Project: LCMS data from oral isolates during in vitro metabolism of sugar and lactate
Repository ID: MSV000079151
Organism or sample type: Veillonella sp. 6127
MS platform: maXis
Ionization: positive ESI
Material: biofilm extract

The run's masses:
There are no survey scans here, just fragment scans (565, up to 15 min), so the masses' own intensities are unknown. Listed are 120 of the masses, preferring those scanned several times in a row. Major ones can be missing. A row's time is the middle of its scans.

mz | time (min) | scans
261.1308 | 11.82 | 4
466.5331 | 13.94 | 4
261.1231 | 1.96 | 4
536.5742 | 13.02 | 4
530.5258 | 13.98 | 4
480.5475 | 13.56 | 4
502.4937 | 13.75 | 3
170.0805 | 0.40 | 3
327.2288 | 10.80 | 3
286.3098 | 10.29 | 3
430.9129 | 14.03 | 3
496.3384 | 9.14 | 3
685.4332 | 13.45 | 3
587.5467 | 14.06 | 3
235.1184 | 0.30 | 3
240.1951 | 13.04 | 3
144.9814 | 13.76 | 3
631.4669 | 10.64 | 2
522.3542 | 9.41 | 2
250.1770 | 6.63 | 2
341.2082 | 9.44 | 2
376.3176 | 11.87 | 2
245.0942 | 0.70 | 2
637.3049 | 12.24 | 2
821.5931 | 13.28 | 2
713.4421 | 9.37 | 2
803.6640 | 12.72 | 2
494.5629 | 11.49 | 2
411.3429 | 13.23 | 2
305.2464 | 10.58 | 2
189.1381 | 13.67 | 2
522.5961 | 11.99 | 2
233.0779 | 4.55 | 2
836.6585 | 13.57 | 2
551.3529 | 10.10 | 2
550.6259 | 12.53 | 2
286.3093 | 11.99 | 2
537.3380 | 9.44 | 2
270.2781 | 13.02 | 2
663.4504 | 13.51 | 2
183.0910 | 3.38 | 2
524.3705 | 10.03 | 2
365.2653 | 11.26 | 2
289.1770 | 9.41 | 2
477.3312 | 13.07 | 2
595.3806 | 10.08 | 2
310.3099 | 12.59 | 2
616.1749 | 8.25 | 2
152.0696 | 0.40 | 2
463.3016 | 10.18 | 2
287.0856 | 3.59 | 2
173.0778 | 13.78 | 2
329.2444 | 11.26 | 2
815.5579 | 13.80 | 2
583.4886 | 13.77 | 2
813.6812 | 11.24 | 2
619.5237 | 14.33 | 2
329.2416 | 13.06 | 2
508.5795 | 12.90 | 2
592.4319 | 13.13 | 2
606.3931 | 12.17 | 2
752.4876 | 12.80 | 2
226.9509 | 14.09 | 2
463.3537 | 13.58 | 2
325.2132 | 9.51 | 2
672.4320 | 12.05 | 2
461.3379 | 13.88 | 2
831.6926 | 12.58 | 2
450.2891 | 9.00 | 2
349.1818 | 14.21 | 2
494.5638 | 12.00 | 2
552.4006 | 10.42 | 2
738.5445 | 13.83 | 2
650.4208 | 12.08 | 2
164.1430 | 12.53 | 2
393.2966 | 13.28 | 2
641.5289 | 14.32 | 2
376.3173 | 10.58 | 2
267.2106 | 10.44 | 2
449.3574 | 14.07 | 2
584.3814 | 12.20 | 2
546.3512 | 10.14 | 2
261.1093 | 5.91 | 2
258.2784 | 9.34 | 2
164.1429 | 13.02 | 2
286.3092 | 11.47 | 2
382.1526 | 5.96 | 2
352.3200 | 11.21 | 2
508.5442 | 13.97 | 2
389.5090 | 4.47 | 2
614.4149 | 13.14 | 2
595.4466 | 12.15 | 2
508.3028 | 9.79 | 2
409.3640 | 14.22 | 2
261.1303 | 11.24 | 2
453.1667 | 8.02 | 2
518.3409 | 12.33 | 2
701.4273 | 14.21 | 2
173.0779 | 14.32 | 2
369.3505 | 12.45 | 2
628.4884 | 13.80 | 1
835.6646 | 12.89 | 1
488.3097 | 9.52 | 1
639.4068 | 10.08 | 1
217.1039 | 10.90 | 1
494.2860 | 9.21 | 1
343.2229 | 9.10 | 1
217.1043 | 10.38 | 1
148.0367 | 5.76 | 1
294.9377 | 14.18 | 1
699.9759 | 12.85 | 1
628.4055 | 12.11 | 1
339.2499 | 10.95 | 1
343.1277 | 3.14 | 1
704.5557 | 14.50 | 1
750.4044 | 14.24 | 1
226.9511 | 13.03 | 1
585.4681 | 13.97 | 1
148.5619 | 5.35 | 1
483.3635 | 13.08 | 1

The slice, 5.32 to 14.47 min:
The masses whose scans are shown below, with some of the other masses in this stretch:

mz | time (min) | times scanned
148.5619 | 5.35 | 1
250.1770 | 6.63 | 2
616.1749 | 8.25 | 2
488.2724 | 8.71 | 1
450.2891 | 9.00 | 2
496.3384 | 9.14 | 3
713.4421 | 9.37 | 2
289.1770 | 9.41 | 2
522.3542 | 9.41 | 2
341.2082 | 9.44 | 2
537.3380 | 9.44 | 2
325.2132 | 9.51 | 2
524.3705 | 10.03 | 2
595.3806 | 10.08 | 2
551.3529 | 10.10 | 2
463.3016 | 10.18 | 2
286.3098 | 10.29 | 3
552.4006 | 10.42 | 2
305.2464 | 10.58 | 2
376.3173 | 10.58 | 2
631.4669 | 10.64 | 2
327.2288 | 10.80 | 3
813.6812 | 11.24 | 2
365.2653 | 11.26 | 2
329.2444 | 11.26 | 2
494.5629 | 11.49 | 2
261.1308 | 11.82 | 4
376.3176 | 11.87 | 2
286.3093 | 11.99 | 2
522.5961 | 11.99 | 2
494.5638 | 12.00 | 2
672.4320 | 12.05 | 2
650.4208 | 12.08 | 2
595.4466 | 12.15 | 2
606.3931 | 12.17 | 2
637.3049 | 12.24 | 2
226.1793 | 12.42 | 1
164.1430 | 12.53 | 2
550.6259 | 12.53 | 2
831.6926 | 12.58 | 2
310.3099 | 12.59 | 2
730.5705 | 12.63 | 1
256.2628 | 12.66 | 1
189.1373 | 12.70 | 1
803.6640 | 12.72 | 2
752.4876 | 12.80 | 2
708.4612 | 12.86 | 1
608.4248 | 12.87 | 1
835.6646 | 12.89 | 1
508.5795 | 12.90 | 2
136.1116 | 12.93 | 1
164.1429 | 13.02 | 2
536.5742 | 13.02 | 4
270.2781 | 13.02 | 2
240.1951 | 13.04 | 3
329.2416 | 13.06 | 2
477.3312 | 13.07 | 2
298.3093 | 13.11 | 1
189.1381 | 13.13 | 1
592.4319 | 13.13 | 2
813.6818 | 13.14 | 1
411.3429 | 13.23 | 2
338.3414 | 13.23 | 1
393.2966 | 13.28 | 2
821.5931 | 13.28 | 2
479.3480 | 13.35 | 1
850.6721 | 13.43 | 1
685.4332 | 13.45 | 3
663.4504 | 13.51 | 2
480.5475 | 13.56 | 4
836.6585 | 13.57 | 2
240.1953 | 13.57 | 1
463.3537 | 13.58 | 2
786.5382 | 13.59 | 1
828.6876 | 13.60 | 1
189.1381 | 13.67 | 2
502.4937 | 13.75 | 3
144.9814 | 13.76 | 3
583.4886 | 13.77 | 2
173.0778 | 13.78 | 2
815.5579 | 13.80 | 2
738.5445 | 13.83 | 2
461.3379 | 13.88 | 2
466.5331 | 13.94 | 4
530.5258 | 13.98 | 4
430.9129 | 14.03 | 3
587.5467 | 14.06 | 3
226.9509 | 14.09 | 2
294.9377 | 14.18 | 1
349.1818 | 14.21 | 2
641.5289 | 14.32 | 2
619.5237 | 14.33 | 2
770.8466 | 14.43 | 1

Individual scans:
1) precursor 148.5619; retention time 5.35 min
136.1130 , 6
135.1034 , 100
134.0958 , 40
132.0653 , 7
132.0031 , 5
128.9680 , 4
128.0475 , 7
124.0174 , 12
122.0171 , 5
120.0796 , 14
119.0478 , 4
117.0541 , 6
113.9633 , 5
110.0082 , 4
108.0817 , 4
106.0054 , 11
Formula: undetermined. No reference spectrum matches.

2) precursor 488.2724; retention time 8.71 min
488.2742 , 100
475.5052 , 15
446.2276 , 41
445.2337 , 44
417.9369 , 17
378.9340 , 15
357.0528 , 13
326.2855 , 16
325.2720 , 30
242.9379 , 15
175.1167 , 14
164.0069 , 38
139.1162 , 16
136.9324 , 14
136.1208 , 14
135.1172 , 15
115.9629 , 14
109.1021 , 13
Best ion formula, uncertain: C22H44NNaO7P+. This scan alone may not settle the call.

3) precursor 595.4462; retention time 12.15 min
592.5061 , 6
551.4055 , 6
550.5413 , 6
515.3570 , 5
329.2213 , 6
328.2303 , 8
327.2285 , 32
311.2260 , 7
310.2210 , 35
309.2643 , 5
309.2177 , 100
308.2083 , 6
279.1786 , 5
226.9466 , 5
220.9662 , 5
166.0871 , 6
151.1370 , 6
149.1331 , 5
By mass alone: 149.1331 C11H17+. Tentative formulas, best first: C30H64N2O7P+ 0.10. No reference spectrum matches.

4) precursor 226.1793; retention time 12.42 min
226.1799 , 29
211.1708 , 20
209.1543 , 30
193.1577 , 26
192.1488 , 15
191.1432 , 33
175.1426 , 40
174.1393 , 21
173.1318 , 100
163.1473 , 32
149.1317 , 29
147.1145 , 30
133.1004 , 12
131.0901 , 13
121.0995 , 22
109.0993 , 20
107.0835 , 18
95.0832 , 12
Best ion formula, uncertain: C13H24NO2+. This scan alone may not settle the call. Confidence 0.79.
Peak assignments:
  107.0835 C8H11+
  109.0993 C8H13+
  121.0995 C9H13+
  133.1004 C10H13+
  149.1317 C11H17+
  163.1473 C12H19+
  173.1318 C13H17+
  191.1432 C13H19O+
  209.1543 C13H21O2+
  226.1799 precursor

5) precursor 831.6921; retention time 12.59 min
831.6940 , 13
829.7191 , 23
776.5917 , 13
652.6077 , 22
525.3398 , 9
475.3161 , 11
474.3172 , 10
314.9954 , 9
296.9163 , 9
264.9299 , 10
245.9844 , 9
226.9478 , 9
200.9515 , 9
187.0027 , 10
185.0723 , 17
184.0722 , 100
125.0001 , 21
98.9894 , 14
Tentatively the lipid SM 42:1;O3 (C47H95N2O7P, [M+H]+). This scan alone may not settle the call. Confidence 0.67.
Peak assignments:
  125.0001 C2H6O4P+
  184.0722 C5H15NO4P+
  475.3161 C25H48O6P+
  831.6940 precursor

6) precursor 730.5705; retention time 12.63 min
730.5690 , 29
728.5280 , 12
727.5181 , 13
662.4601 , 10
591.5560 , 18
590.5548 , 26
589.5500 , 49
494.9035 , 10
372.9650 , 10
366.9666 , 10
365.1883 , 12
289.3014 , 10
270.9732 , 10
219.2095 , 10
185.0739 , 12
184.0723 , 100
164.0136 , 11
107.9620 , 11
Best ion formula, uncertain: C41H81NO7P+. Confidence 0.85. Class: Glycerophospholipids. This scan alone may not settle the call.
Peak assignments:
  184.0723 C5H15NO4P+
  219.2095 C16H27+
  589.5500 C39H73O3+
  730.5690 precursor

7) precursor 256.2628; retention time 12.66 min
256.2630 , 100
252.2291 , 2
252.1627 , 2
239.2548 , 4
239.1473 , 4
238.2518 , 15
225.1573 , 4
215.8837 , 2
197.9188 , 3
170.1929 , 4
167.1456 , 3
Composition C16H34NO+; not identified further. This scan alone may not settle the call.

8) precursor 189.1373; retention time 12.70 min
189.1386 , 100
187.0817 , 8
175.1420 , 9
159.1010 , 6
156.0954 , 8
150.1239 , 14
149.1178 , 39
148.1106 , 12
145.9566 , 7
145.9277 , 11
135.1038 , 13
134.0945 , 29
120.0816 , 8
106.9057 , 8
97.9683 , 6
Composition C12H17N2+; not identified further. This scan alone may not settle the call. Confidence 0.97.
Peak assignments:
  120.0816 C8H10N+
  134.0945 C9H12N+
  148.1106 C10H14N+
  189.1386 precursor

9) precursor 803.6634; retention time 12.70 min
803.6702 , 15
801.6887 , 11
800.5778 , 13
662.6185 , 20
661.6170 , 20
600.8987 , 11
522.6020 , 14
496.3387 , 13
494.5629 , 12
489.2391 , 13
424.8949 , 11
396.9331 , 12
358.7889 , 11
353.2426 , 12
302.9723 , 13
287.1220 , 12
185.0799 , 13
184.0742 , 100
Best ion formula, uncertain: C45H92N2O7P+.
Peak assignments:
  494.5629 C34H72N+
  496.3387 C24H51NO7P+
  522.6020 C36H76N+
  662.6185 C39H85NO4P+
  803.6702 precursor

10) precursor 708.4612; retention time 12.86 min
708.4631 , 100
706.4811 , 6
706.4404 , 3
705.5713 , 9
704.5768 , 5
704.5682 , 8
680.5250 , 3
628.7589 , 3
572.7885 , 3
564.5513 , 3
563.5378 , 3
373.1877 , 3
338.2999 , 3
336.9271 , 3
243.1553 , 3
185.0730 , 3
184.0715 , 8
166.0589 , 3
Best ion formula, uncertain: C39H67NO8P+. This scan alone may not settle the call.

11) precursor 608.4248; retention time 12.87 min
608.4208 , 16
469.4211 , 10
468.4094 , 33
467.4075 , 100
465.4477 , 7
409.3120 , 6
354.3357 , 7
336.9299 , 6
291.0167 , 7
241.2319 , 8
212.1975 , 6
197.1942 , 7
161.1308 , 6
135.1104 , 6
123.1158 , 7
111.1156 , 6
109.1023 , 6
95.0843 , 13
Best ion formula, uncertain: C31H63NO8P+. Confidence 0.58.
Peak assignments:
  95.0843 C7H11+
  109.1023 C8H13+
  111.1156 C8H15+
  123.1158 C9H15+
  161.1308 C12H17+
  354.3357 C22H44NO2+
  467.4075 C29H55O4+
  608.4208 precursor

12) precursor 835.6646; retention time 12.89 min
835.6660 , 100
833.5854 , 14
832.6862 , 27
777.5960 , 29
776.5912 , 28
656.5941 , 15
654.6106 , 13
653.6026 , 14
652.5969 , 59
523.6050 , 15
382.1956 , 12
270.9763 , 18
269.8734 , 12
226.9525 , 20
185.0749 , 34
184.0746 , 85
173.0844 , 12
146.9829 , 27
Tentatively the lipid SM 44:5;O2 (C49H91N2O6P, [M+H]+). This scan alone may not settle the call. Confidence 0.64.
Peak assignments:
  146.9829 C4H4O4P+
  776.5912 C46H83NO6P+
  777.5960 C45H82N2O6P+
  835.6660 precursor

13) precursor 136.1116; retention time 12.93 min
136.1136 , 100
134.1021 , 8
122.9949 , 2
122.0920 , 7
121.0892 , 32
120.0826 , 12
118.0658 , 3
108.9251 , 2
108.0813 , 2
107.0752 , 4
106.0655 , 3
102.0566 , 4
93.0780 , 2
By mass alone: 108.0813 C7H10N+. Formula: undetermined. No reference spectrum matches.

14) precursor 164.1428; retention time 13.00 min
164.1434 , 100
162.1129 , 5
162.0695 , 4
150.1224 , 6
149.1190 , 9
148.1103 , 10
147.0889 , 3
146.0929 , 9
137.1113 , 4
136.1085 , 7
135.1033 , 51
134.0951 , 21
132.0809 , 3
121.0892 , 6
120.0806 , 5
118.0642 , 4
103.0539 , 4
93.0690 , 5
Ion C11H18N+, likely [M+H]+ of C11H17N; structure open. This scan alone may not settle the call. Confidence 0.91.
Peak assignments:
  93.0690 C7H9+
  120.0806 C8H10N+
  134.0951 C9H12N+
  148.1103 C10H14N+
  164.1434 precursor

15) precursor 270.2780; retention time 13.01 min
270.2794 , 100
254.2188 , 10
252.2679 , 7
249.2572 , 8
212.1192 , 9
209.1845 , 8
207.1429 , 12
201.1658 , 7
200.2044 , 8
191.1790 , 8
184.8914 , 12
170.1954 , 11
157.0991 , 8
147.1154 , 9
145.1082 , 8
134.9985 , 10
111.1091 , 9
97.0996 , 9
Best ion formula, uncertain: C17H36NO+. This scan alone may not settle the call.

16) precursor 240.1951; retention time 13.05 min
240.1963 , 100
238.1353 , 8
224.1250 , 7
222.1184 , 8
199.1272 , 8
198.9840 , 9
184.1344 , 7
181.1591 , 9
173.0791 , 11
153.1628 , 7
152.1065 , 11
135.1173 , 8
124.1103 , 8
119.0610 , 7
Best ion formula, uncertain: C14H26NO2+. This scan alone may not settle the call.

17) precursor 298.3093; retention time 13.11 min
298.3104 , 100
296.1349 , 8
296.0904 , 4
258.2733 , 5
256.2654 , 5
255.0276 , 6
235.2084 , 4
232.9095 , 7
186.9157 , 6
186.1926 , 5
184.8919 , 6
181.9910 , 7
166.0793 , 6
Best ion formula, uncertain: C19H40NO+. This scan alone may not settle the call.

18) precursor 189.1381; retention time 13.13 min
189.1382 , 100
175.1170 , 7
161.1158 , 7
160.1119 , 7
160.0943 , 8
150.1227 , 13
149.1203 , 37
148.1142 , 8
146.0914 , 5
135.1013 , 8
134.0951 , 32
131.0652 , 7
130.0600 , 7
Composition C12H17N2+; not identified further. This scan alone may not settle the call. Confidence 0.97.
Peak assignments:
  134.0951 C9H12N+
  160.1119 C11H14N+
  189.1382 precursor

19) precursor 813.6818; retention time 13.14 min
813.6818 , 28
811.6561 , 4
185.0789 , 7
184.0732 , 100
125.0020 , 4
Ion C47H94N2O6P+, likely [M+H]+ of C47H93N2O6P; structure open. Confidence 0.83.

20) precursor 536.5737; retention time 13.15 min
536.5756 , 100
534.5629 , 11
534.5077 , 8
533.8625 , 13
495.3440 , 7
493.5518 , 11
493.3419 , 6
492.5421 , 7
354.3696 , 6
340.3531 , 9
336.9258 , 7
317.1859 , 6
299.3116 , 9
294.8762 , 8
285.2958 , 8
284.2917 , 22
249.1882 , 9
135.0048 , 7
Best ion formula, uncertain: C36H74NO+. This spectrum alone may not be enough to confirm it.

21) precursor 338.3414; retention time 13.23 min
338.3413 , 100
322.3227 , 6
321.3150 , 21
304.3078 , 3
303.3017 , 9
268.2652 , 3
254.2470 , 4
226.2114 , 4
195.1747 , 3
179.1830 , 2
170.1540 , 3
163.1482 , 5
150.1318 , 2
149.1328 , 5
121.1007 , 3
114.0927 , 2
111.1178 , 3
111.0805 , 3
Tentatively the lipid FA 22:1 amide (C22H43NO, [M+H]+). Confidence 0.56.
Peak assignments:
  111.0805 C7H11O+
  111.1178 C8H15+
  114.0927 C6H12NO+
  121.1007 C9H13+
  149.1328 C11H17+
  163.1482 C12H19+
  170.1540 C10H20NO+
  195.1747 C13H23O+
  254.2470 C16H32NO+
  268.2652 C17H34NO+
  303.3017 C22H39+
  321.3150 C22H41O+
  338.3413 precursor

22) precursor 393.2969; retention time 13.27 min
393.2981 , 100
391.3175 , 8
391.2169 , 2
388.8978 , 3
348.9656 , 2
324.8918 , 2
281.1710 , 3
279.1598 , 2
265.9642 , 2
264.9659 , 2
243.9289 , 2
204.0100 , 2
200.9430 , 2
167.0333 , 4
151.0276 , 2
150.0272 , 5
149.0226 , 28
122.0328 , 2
Best ion formula, uncertain: C22H42NaO4+. This scan alone may not settle the call.

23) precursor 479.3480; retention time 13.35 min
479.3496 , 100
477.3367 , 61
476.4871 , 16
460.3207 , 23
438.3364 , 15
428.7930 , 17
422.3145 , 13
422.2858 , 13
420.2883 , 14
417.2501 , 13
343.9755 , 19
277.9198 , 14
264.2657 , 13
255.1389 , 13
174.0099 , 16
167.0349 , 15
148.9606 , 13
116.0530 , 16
Formula: undetermined. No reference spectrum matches.

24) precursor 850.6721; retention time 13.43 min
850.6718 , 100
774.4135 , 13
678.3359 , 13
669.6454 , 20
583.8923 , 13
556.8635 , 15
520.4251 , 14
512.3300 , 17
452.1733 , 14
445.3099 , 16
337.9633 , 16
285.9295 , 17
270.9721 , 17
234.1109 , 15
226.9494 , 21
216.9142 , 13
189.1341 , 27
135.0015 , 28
Best ion formula, uncertain: C48H93NNaO9+. This ion alone may not settle the call. Some main peaks are unassigned, so the spectrum may be mixed.

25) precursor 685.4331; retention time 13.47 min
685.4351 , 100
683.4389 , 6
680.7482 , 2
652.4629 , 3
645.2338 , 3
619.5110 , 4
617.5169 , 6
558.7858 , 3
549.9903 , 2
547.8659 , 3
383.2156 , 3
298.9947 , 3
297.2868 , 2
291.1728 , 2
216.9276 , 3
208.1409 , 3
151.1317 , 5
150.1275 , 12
Composition C42H63NaO4P+; not identified further. This ion alone may not settle the call.

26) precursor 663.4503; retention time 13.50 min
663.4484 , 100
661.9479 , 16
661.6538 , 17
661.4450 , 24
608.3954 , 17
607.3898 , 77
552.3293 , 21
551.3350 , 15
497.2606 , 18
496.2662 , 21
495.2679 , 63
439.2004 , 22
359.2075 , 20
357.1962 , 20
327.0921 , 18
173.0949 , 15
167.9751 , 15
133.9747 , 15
Composition C42H64O4P+; not identified further. This scan alone may not settle the call.

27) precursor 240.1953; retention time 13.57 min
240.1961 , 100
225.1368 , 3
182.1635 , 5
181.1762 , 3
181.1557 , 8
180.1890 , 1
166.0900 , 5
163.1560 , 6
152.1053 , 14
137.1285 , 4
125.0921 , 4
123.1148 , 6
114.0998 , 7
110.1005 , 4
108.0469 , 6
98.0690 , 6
Best ion formula, uncertain: C14H26NO2+. This scan alone may not settle the call.

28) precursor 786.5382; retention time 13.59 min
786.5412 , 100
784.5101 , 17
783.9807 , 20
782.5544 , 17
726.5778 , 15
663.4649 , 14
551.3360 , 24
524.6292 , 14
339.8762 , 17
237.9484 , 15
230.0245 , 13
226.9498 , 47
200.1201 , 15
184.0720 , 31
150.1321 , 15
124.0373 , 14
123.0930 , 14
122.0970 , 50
By mass alone: 123.0930 C7H11N2+, 122.0970 C8H12N+. Formula: undetermined. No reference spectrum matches.

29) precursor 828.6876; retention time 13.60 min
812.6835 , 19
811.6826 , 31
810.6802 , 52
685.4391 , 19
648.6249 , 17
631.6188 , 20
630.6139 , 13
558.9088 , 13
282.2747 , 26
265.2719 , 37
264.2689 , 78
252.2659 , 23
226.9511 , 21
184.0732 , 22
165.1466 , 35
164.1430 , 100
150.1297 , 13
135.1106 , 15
Tentatively the lipid PC O-40:2 (C48H94NO7P, [M+H]+). Confidence 0.53.
Peak assignments:
  164.1430 C11H18N+
  252.2659 C17H34N+
  264.2689 C18H34N+
  810.6802 C48H93NO6P+

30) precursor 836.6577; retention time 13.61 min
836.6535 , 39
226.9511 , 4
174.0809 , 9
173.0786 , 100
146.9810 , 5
Tentatively the lipid HexCer 41:1;O3 (C47H91NO9, [M+Na]+). This ion alone may not settle the call. Confidence 0.68.

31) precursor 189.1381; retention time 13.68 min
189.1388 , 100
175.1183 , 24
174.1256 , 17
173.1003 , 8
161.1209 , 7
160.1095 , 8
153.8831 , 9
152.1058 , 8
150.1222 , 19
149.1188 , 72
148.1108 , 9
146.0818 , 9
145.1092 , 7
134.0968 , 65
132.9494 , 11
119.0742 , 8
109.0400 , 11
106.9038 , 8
Composition C12H17N2+; not identified further. This scan alone may not settle the call. Confidence 0.97.
Peak assignments:
  134.0968 C9H12N+
  148.1108 C10H14N+
  189.1388 precursor

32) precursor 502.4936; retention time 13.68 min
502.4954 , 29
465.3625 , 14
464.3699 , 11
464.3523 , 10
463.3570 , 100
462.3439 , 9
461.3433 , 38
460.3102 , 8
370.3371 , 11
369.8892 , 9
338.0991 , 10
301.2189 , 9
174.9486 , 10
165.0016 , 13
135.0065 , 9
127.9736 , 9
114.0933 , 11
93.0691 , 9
Best ion formula, uncertain: C32H65NNaO+. This ion alone may not settle the call. Some main peaks are unassigned, so the spectrum may be mixed.

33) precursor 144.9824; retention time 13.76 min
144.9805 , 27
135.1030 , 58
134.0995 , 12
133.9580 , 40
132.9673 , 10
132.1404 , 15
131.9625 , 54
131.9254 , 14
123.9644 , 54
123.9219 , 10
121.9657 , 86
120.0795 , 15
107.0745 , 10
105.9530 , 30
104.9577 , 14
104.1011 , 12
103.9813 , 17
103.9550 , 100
Reads as inorganic or metal-containing ion. Confidence 0.80.

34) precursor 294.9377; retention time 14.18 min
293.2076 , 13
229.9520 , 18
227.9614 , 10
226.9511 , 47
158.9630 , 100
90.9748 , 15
Reads as salt cluster ion. Confidence 0.80.

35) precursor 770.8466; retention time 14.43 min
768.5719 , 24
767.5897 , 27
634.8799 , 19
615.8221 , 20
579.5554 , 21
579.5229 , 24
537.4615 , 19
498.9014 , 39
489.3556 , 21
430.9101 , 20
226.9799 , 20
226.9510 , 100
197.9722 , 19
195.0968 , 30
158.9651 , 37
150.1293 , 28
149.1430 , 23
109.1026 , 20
By mass alone: 150.1293 C10H16N+, 109.1026 C8H13+. Formula: undetermined. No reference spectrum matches.

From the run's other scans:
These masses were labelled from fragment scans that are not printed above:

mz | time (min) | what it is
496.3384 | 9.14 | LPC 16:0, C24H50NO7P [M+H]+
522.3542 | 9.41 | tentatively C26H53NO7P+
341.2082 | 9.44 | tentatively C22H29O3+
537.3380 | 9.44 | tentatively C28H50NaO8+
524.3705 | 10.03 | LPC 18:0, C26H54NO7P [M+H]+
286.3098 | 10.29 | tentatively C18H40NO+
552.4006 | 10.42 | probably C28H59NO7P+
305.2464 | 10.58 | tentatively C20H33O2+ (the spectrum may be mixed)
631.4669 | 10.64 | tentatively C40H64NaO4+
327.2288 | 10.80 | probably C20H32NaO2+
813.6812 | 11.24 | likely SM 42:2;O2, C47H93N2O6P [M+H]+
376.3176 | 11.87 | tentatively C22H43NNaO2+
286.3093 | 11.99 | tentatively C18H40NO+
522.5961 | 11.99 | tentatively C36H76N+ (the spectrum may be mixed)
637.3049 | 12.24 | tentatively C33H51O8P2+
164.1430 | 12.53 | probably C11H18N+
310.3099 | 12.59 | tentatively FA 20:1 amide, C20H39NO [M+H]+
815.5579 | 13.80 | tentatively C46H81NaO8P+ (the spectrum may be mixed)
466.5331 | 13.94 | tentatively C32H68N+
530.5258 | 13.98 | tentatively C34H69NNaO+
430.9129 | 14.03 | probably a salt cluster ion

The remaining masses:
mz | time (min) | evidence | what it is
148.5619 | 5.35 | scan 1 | unlabelled
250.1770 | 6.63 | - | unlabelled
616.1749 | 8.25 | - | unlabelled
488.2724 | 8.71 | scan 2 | tentatively C22H44NNaO7P+
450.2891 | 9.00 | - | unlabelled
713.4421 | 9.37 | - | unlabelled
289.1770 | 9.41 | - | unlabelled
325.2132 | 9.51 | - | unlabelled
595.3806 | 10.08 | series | likely an ethoxylated polymer, one of a series with steps of C2H4O
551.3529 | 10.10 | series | likely an ethoxylated polymer, one of a series with steps of C2H4O
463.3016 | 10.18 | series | likely an ethoxylated polymer, one of a series with steps of C2H4O
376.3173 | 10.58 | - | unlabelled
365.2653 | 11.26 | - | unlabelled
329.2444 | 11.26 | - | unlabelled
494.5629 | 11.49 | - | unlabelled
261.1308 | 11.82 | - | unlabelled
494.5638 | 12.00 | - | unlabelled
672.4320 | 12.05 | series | likely an ethoxylated polymer, one of a series with steps of C2H4O
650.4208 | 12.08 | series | likely an ethoxylated polymer, one of a series with steps of C2H4O
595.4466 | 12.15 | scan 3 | unlabelled
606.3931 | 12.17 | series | likely an ethoxylated polymer, one of a series with steps of C2H4O
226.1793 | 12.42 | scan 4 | tentatively C13H24NO2+
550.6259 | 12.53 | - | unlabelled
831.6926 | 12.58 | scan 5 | tentatively SM 42:1;O3, C47H95N2O7P [M+H]+
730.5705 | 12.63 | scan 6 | tentatively C41H81NO7P+
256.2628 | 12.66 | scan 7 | probably C16H34NO+
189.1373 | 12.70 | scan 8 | probably C12H17N2+
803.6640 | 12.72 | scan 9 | tentatively C45H92N2O7P+
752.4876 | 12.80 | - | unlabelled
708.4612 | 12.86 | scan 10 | tentatively C39H67NO8P+
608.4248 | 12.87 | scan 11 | tentatively C31H63NO8P+
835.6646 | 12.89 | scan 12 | tentatively SM 44:5;O2, C49H91N2O6P [M+H]+
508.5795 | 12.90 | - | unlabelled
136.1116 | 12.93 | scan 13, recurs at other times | unlabelled (perhaps background, or a peak's tail)
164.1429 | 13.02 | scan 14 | probably C11H17N [M+H]+
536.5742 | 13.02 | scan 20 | tentatively C36H74NO+
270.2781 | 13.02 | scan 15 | tentatively C17H36NO+
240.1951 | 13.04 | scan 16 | tentatively C14H26NO2+
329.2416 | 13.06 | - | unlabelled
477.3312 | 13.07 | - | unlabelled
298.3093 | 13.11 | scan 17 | tentatively C19H40NO+
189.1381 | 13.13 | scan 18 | probably C12H17N2+
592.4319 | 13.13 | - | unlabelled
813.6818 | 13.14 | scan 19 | probably C47H93N2O6P [M+H]+
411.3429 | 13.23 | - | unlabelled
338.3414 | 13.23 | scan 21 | tentatively FA 22:1 amide, C22H43NO [M+H]+, usually a lab contaminant
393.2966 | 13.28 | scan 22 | tentatively C22H42NaO4+
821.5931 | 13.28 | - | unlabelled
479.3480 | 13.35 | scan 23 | unlabelled
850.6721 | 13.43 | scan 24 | tentatively C48H93NNaO9+ (the spectrum may be mixed)
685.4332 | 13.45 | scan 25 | probably C42H63NaO4P+
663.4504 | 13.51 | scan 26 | probably C42H64O4P+
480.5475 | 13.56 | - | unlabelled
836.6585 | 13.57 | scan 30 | tentatively HexCer 41:1;O3, C47H91NO9 [M+Na]+
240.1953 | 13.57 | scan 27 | tentatively C14H26NO2+
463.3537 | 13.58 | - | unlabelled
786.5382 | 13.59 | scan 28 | unlabelled
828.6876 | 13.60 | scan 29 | tentatively PC O-40:2, C48H94NO7P [M+H]+
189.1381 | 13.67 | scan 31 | probably C12H17N2+
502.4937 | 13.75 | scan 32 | tentatively C32H65NNaO+ (the spectrum may be mixed)
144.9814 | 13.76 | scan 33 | probably an inorganic or metal-containing ion
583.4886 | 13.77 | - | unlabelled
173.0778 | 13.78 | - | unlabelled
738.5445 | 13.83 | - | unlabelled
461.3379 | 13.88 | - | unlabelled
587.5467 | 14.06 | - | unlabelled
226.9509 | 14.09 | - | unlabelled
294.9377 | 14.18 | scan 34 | probably a salt cluster ion
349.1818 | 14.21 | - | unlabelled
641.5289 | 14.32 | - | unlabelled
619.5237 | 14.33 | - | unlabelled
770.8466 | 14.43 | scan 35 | unlabelled